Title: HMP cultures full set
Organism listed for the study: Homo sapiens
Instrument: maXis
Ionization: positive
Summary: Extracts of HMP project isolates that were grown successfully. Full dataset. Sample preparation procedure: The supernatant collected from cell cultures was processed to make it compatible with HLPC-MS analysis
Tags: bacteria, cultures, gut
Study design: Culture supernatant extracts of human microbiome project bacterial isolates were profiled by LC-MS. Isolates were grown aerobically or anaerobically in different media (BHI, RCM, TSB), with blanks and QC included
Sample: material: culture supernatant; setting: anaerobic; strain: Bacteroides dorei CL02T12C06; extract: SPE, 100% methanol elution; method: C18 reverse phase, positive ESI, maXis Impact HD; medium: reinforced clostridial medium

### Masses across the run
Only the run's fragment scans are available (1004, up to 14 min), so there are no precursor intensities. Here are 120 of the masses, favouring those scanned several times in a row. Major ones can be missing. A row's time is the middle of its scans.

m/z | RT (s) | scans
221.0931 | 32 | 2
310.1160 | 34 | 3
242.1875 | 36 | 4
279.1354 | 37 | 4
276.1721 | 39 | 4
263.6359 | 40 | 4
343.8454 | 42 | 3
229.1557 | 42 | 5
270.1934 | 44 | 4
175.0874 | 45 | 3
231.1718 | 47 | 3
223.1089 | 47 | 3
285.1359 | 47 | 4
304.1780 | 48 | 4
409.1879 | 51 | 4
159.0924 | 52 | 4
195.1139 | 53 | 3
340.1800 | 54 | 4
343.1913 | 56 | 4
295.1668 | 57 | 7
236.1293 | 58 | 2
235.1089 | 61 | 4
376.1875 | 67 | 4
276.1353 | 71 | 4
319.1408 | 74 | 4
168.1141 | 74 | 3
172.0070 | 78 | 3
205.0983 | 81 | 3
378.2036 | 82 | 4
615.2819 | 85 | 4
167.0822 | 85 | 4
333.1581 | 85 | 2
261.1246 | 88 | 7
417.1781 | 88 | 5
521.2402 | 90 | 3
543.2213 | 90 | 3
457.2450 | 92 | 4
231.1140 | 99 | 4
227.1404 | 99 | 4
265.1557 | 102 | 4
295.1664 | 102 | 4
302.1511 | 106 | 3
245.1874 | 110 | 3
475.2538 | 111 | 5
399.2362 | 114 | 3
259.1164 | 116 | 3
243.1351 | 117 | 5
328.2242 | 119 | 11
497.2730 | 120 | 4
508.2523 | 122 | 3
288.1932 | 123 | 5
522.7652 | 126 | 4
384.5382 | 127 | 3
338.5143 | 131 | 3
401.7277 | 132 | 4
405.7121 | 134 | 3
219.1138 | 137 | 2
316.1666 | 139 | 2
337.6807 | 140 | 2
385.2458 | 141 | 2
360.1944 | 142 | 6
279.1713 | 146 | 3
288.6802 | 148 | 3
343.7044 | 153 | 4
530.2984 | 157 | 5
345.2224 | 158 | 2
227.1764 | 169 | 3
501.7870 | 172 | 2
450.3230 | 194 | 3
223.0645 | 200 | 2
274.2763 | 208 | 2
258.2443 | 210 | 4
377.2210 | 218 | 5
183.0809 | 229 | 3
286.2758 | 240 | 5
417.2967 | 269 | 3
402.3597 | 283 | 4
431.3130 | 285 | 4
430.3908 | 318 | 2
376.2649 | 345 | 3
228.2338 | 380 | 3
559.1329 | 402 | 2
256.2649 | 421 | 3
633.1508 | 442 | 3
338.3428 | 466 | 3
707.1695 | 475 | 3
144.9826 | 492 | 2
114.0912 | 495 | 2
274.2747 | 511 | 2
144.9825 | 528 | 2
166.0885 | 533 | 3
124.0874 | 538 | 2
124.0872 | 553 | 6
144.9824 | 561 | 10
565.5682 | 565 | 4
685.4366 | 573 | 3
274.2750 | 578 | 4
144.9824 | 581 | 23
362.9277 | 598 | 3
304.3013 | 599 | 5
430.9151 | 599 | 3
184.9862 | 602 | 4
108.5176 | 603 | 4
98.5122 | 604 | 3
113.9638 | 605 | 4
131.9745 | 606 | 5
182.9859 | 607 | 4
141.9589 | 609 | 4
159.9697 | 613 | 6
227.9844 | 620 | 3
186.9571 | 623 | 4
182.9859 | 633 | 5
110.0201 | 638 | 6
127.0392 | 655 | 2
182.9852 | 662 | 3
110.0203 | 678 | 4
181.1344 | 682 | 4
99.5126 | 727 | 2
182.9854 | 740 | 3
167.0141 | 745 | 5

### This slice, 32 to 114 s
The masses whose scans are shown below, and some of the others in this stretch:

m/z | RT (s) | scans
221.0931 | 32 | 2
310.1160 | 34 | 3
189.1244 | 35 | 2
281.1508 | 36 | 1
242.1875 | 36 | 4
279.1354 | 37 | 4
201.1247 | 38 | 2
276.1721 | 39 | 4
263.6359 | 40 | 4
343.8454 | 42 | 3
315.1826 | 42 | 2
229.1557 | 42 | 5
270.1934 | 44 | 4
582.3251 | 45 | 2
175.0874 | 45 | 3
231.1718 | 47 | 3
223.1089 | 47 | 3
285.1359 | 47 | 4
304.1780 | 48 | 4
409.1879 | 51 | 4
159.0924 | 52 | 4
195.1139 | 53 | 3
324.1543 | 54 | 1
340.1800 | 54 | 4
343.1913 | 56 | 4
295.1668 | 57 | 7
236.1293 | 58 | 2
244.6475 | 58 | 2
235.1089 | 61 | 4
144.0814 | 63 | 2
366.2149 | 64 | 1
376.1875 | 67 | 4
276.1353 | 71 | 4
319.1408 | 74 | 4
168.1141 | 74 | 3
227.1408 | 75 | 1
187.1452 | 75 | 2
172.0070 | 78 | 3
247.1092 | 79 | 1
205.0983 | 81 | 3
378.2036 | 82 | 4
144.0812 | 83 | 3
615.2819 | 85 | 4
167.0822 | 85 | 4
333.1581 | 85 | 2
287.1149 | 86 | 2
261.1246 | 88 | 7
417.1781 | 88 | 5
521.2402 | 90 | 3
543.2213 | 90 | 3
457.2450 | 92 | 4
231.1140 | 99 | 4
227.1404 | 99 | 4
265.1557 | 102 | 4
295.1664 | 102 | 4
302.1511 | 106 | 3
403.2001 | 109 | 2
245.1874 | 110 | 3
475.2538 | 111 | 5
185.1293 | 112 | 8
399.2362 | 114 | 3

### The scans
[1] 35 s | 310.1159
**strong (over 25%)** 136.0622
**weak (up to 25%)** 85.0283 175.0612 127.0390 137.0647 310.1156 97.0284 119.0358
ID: C12H16N5O5+; most likely C12H15N5O5 as [M+H]+. No structure assigned. Likely class: Purine nucleosides.
Chance of each structure for C12H15N5O5 [M+H]+:
  CC(=O)OC1C(O)C(CO)OC1n1cnc2c(N)ncnc21 (0.24)
  CC(=O)OC1C(CO)OC(n2cnc3c(N)ncnc32)C1O (0.16)
  other (0.60)
Fragment ions:
  85.0283 = C4H5O2+
  127.0390 = C6H7O3+
  136.0622 = C5H6N5+
  175.0612 = C8H7N4O+
  310.1156 = C12H16N5O5+ (precursor)

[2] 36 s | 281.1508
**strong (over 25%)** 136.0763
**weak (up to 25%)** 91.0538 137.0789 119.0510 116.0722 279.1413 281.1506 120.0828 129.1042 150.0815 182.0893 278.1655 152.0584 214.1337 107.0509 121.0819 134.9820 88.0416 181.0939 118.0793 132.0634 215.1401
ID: C14H21N2O4+; most likely C14H20N2O4 as [M+H]+. No structure assigned. This scan alone may not settle the call.
Chance of each structure for C14H20N2O4 [M+H]+:
  Tyrosyl-Valine, CC(C)C(NC(=O)C(N)Cc1ccc(O)cc1)C(=O)O (0.12)
  CCCC(NC(=O)C(N)Cc1ccc(O)cc1)C(=O)O (in silico) (0.03)
  other (0.85)
Fragment ions:
  91.0538 = C7H7+
  136.0763 = C8H10NO+
  281.1506 = C14H21N2O4+ (precursor)

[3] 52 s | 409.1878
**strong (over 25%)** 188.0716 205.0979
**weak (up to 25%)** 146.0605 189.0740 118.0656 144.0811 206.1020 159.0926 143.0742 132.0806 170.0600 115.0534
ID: Ion formula C22H25N4O4+; adduct and structure open.

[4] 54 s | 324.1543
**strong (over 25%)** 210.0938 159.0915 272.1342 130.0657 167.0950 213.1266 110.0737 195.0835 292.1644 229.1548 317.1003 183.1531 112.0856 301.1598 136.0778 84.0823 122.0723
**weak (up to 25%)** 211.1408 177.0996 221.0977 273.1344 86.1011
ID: Low-mass fragments fit 130.0657 C9H8N+.

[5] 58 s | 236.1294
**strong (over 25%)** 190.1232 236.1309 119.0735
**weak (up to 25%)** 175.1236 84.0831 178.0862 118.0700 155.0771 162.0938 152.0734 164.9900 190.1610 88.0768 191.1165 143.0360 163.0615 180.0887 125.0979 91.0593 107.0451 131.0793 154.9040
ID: Ranked ion formulas (unconfirmed): C13H18NO3+ 0.61. If right, neutral C13H17NO3, [M+H]+. Under C13H18NO3+: assigned product ions: 190.1232 C12H16NO+, 178.0862 C10H12NO2+. Mass differences fit CH2O2 to 190.1232.

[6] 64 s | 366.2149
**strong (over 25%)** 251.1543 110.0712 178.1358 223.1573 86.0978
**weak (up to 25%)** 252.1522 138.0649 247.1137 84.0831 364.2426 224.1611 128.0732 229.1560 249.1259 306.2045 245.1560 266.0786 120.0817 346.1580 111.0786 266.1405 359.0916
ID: Ion formula probably C17H28N5O4+.
Chance of each structure for C17H27N5O4 [M+H]+:
  CCC(C)C(N)C(=O)NC(Cc1cnc[nH]1)C(=O)N1CCCC1C(=O)O (0.15)
  CCC(C)C(NC(=O)C(N)Cc1cnc[nH]1)C(=O)N1CCCC1C(=O)O (0.14)
  CC(C)CC(NC(=O)C(N)Cc1cnc[nH]1)C(=O)N1CCCC1C(=O)O (0.13)
  CC(C)CC(N)C(=O)NC(Cc1cnc[nH]1)C(=O)N1CCCC1C(=O)O (0.06)
  other (0.52)
Fragment ions:
  110.0712 = C5H8N3+
  138.0649 = C6H8N3O+
  178.1358 = C12H18O+•
  223.1573 = C13H21NO2+•
  229.1560 = C14H19N3+•
  249.1259 = C16H15N3+•
  266.1405 = C15H16N5+
  306.2045 = C16H26N4O2+•

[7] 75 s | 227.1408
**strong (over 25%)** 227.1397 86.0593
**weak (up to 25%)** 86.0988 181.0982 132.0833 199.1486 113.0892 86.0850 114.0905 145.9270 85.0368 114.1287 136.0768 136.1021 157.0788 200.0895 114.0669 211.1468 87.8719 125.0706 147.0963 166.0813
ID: Ion formula probably C11H19N2O3+. This scan alone may not settle the call.

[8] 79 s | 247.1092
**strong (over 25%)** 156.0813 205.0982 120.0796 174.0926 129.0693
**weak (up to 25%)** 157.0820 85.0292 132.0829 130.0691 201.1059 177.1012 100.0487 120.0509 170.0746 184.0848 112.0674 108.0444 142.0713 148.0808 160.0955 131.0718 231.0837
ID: C13H15N2O3+; most likely C13H14N2O3 as [M+H]+. No structure assigned. This scan alone may not settle the call.
Chance of each structure for C13H14N2O3 [M+H]+:
  N-Acetyltryptophan, CC(=O)NC(Cc1c[nH]c2ccccc12)C(=O)O (0.40)
  O=C(O)C1Cc2c([nH]c3ccccc23)C(CO)N1 (0.07)
  NC1CCc2cccc3c2N(C1=O)C(C(=O)O)C3 (0.07)
  Hyrtioreticulin C, CC1NC(C(=O)O)Cc2c[nH]c3ccc(O)c1c23 (0.03)
  other (0.43)
Fragment ions:
  85.0292 = C4H5O2+
  108.0444 = C6H6NO+
  120.0796 = C8H10N+
  129.0693 = C10H9+
  156.0813 = C11H10N+
  177.1012 = C10H13N2O+

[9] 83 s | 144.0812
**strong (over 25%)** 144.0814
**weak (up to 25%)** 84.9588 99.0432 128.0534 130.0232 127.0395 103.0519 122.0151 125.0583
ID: Ion formula C10H10N+; adduct and structure open. This scan alone may not settle the call.

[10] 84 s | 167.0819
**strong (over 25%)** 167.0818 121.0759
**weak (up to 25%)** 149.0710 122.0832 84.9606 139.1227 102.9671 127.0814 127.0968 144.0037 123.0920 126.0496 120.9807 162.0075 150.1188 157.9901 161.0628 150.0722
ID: C8H11N2O2+; most likely C8H10N2O2 as [M+H]+. No structure assigned.
Fragment ions:
  121.0759 = C7H9N2+
  122.0832 = C7H10N2+•
  123.0920 = C7H11N2+
  149.0710 = C8H9N2O+
  167.0818 = C8H11N2O2+ (precursor)

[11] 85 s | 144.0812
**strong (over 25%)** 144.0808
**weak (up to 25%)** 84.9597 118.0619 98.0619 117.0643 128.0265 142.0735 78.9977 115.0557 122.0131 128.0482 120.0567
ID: Ion formula C10H10N+; adduct and structure open. This scan alone may not settle the call.

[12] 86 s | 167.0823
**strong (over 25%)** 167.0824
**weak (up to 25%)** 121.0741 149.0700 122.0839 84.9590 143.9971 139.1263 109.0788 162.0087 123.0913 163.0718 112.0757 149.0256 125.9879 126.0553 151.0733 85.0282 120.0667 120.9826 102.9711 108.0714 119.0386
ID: Ion formula probably C8H11N2O2+. This scan alone may not settle the call.

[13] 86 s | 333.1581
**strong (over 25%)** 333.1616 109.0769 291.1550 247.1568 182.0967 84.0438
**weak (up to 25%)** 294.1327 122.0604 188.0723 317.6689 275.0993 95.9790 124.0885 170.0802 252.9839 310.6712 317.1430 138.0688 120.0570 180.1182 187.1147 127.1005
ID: Mass differences fit C3H2O3 to 247.1568. Low-mass fragments fit 122.0604 C7H8NO+, 109.0769 C6H9N2+, 84.0438 C4H6NO+.

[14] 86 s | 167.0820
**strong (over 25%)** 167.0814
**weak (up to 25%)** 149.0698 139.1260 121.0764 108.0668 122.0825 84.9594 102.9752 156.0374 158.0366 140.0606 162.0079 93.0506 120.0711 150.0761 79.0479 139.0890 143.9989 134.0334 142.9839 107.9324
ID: C8H11N2O2+; most likely C8H10N2O2 as [M+H]+. No structure assigned.

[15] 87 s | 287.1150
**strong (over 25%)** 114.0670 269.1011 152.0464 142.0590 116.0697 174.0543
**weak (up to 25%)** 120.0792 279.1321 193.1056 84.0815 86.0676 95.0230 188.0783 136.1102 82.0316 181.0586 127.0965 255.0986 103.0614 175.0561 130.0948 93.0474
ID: C14H15N4O3+; most likely C14H14N4O3 as [M+H]+. No structure assigned. This scan alone may not settle the call.
Fragment ions:
  84.0815 = C5H10N+
  95.0230 = C4H3N2O+
  120.0792 = C8H10N+
  152.0464 = C8H8O3+•
  174.0543 = C10H8NO2+
  269.1011 = C14H13N4O2+

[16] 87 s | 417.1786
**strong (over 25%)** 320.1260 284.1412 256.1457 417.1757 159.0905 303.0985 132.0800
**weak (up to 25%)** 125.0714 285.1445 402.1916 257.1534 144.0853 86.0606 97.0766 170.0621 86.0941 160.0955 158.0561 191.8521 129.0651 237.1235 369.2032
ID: C20H25N4O6+; most likely C20H24N4O6 as [M+H]+. No structure assigned. This scan alone may not settle the call.
Chance of each structure for C20H24N4O6 [M+H]+:
  O=C(O)CC(NC(=O)C(Cc1c[nH]c2ccccc12)NC(=O)C1CCCN1)C(=O)O (0.15)
  NC(Cc1c[nH]c2ccccc12)C(=O)N1CCCC1C(=O)NC(CC(=O)O)C(=O)O (0.10)
  other (0.75)
Fragment ions:
  86.0606 = C4H8NO+
  97.0766 = C5H9N2+
  125.0714 = C6H9N2O+
  129.0651 = C5H9N2O2+
  132.0800 = C9H10N+
  158.0561 = C5H8N3O3+
  159.0905 = C10H11N2+
  237.1235 = C12H17N2O3+
  257.1534 = C17H21O2+
  284.1412 = C18H20O3+•
  303.0985 = C15H15N2O5+
  417.1757 = C20H25N4O6+ (precursor)

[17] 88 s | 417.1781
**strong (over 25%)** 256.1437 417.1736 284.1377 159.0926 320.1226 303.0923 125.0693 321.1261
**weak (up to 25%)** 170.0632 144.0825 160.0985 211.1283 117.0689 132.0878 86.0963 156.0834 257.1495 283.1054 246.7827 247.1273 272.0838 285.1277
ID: Ion formula probably C20H25N4O6+.
Chance of each structure for C20H24N4O6 [M+H]+:
  O=C(O)CC(NC(=O)C(Cc1c[nH]c2ccccc12)NC(=O)C1CCCN1)C(=O)O (0.21)
  NC(Cc1c[nH]c2ccccc12)C(=O)N1CCCC1C(=O)NC(CC(=O)O)C(=O)O (0.04)
  other (0.75)
Fragment ions:
  86.0963 = C5H12N+
  117.0689 = C9H9+
  125.0693 = C6H9N2O+
  247.1273 = C10H19N2O5+
  256.1437 = C15H18N3O+
  283.1054 = C16H15N2O3+
  284.1377 = C16H18N3O2+
  320.1226 = C15H18N3O5+
  417.1736 = C20H25N4O6+ (precursor)

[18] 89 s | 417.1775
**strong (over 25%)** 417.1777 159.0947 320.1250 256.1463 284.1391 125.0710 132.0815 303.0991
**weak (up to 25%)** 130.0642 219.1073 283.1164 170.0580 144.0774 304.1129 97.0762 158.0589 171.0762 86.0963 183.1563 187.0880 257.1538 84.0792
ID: Ion formula probably C20H25N4O6+.
Chance of each structure for C20H24N4O6 [M+H]+:
  O=C(O)CC(NC(=O)C(Cc1c[nH]c2ccccc12)NC(=O)C1CCCN1)C(=O)O (0.21)
  NC(Cc1c[nH]c2ccccc12)C(=O)N1CCCC1C(=O)NC(CC(=O)O)C(=O)O (0.06)
  other (0.73)
Fragment ions:
  86.0963 = C5H12N+
  97.0762 = C5H9N2+
  125.0710 = C6H9N2O+
  130.0642 = C9H8N+
  132.0815 = C9H10N+
  158.0589 = C10H8NO+
  171.0762 = C7H11N2O3+
  219.1073 = C7H15N4O4+
  256.1463 = C17H20O2+•
  257.1538 = C17H21O2+
  284.1391 = C16H18N3O2+
  303.0991 = C18H13N3O2+•
  417.1777 = C20H25N4O6+ (precursor)

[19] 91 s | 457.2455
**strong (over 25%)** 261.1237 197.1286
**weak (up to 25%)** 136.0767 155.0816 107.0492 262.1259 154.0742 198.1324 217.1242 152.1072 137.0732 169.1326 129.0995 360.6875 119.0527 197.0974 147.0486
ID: [M+H]+ of C24H32N4O5; a weak lead is Mabetailiamide, CC(C)C1NC(=O)C2CCCN2C(=O)C(Cc2ccc(O)cc2)NC(=O)C2CCCN2C1=O or something close to it.
Fragment ions:
  107.0492 = C7H7O+
  155.0816 = C7H11N2O2+
  197.1286 = C10H17N2O2+
  261.1237 = C14H17N2O3+

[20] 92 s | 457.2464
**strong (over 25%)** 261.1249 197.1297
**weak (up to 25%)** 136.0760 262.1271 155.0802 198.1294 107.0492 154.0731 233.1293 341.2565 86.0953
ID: [M+H]+ of C24H32N4O5; a weak lead is Mabetailiamide, CC(C)C1NC(=O)C2CCCN2C(=O)C(Cc2ccc(O)cc2)NC(=O)C2CCCN2C1=O or something close to it. Likely class: Carboxylic acids and derivatives.
Fragment ions:
  136.0760 = C8H10NO+
  155.0802 = C7H11N2O2+

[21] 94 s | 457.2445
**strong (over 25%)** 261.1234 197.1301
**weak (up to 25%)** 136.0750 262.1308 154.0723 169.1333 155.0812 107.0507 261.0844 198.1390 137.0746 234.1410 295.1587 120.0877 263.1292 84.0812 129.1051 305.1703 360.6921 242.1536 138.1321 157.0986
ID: [M+H]+ of C24H32N4O5; a weak lead is Mabetailiamide, CC(C)C1NC(=O)C2CCCN2C(=O)C(Cc2ccc(O)cc2)NC(=O)C2CCCN2C1=O or something close to it. Likely class: Carboxylic acids and derivatives.
Fragment ions:
  136.0750 = C8H10NO+
  154.0723 = C7H10N2O2+•
  155.0812 = C7H11N2O2+
  169.1333 = C9H17N2O+
  261.0844 = C13H13N2O4+
  261.1234 = C14H17N2O3+
  262.1308 = C14H18N2O3+•

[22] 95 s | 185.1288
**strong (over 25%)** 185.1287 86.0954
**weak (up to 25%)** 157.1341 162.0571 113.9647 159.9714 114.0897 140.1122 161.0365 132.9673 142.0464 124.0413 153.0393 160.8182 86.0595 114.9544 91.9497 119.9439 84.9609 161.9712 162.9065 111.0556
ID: C9H17N2O2+; most likely C9H16N2O2 as [M+H]+. No structure assigned.

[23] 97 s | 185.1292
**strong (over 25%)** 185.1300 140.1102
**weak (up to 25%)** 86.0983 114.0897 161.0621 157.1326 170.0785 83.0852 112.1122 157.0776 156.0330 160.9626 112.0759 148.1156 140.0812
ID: Low-mass fragments fit 112.1122 C7H14N+, 83.0852 C6H11+.

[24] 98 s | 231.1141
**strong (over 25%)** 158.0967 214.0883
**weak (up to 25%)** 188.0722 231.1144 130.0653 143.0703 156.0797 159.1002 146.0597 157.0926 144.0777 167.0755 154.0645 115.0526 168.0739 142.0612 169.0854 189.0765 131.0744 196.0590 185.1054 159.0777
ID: Likely Tetrahydroharman-3-carboxylic acid, CC1NC(C(=O)O)Cc2c1[nH]c1ccccc21 (C13H14N2O2, [M+H]+). This scan alone may not settle the call.
Chance of each structure for C13H14N2O2 [M+H]+:
  Tetrahydroharman-3-carboxylic acid, CC1NC(C(=O)O)Cc2c1[nH]c1ccccc21 (0.77)
  other (0.23)
Fragment ions:
  130.0653 = C9H8N+ indolylmethyl (quinolinium)
  146.0597 = C9H8NO+
  154.0645 = C11H8N+
  156.0797 = C11H10N+
  158.0967 = C11H12N+
  231.1144 = C13H15N2O2+ (precursor)

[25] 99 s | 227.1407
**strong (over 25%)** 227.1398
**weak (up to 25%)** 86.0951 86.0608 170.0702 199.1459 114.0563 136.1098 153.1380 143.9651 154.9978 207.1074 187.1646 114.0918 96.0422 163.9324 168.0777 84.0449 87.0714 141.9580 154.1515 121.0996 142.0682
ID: Ion formula C11H19N2O3+; adduct and structure open. This scan alone may not settle the call.

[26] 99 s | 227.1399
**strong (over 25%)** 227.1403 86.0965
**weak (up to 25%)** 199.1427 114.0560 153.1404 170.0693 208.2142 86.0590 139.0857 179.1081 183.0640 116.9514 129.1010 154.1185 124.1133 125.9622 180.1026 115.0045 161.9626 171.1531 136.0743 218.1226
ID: Ion formula probably C11H19N2O3+.
Fragment ions:
  86.0590 = C4H8NO+
  86.0965 = C5H12N+
  129.1010 = C6H13N2O+
  136.0743 = C8H10NO+
  139.0857 = C7H11N2O+
  170.0693 = C7H10N2O3+•
  180.1026 = C10H14NO2+
  199.1427 = C10H19N2O2+
  227.1403 = C11H19N2O3+ (precursor)

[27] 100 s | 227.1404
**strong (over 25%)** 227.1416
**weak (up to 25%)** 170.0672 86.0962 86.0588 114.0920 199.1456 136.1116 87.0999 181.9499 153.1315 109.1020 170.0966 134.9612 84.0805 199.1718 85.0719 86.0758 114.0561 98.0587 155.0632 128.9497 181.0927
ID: Mass differences fit CO to 199.1456. Low-mass fragments fit 170.0966 C12H12N+, 136.1116 C9H14N+, 114.0920 C6H12NO+, 109.1020 C8H13+, 86.0962 C5H12N+, 84.0805 C5H10N+.

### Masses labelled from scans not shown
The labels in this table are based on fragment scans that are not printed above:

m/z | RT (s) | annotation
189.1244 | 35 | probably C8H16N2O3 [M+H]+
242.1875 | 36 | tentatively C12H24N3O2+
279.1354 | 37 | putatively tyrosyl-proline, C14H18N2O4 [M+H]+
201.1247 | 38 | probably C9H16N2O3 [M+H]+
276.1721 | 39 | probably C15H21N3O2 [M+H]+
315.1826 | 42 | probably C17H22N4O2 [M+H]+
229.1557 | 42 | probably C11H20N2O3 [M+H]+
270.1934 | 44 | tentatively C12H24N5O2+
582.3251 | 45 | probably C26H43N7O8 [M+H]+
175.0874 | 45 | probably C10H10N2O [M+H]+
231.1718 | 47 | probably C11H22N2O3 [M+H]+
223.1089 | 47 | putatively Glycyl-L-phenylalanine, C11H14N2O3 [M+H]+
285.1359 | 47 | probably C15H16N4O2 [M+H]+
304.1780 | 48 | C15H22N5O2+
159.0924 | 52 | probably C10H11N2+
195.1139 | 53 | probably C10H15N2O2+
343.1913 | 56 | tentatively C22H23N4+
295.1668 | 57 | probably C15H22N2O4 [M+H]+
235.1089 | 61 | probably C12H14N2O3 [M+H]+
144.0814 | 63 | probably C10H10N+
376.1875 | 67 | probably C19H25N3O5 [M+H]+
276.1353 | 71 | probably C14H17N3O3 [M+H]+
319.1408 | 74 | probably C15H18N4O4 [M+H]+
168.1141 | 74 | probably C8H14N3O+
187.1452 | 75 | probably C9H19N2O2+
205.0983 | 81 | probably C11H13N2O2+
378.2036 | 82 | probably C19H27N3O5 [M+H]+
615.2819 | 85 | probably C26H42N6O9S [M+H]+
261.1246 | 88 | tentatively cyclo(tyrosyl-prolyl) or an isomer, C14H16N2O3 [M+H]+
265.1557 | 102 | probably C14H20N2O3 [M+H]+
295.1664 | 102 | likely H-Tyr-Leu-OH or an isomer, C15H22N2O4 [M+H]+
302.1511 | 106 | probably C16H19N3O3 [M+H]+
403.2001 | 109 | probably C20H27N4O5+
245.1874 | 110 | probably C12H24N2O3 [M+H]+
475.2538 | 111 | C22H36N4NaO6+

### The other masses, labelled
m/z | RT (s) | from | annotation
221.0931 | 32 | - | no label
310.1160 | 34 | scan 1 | probably C12H15N5O5 [M+H]+
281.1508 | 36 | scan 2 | probably C14H20N2O4 [M+H]+
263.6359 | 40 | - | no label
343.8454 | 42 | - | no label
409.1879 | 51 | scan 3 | probably C22H25N4O4+
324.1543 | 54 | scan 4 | no label
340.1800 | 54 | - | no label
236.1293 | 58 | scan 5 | no label
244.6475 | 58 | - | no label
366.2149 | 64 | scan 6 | tentatively C17H28N5O4+
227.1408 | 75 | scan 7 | tentatively C11H19N2O3+
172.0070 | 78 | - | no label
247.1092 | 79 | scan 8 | probably C13H14N2O3 [M+H]+
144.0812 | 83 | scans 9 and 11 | probably C10H10N+
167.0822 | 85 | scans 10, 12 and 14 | probably C8H10N2O2 [M+H]+
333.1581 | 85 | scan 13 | no label
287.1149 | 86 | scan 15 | probably C14H14N4O3 [M+H]+
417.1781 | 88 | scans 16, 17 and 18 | probably C20H24N4O6 [M+H]+
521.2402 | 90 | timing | probably [2M+H]+ of the molecule that gives 261.1246 (tentatively cyclo(tyrosyl-prolyl) or an isomer)
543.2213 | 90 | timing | probably [2M+Na]+ of the molecule that gives 261.1246 (tentatively cyclo(tyrosyl-prolyl) or an isomer)
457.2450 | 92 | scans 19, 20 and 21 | tentatively Mabetailiamide or an isomer, C24H32N4O5 [M+H]+
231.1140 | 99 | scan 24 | likely Tetrahydroharman-3-carboxylic acid, C13H14N2O2 [M+H]+
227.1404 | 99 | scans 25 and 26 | probably C11H19N2O3+
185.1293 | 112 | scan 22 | probably C9H16N2O2 [M+H]+
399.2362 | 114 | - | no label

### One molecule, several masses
- At 88 s, 3 masses probably come from one molecule, tentatively cyclo(tyrosyl-prolyl) or an isomer (C14H16N2O3): 261.1246 [M+H]+, 521.2402 [2M+H]+ and 543.2213 [2M+Na]+.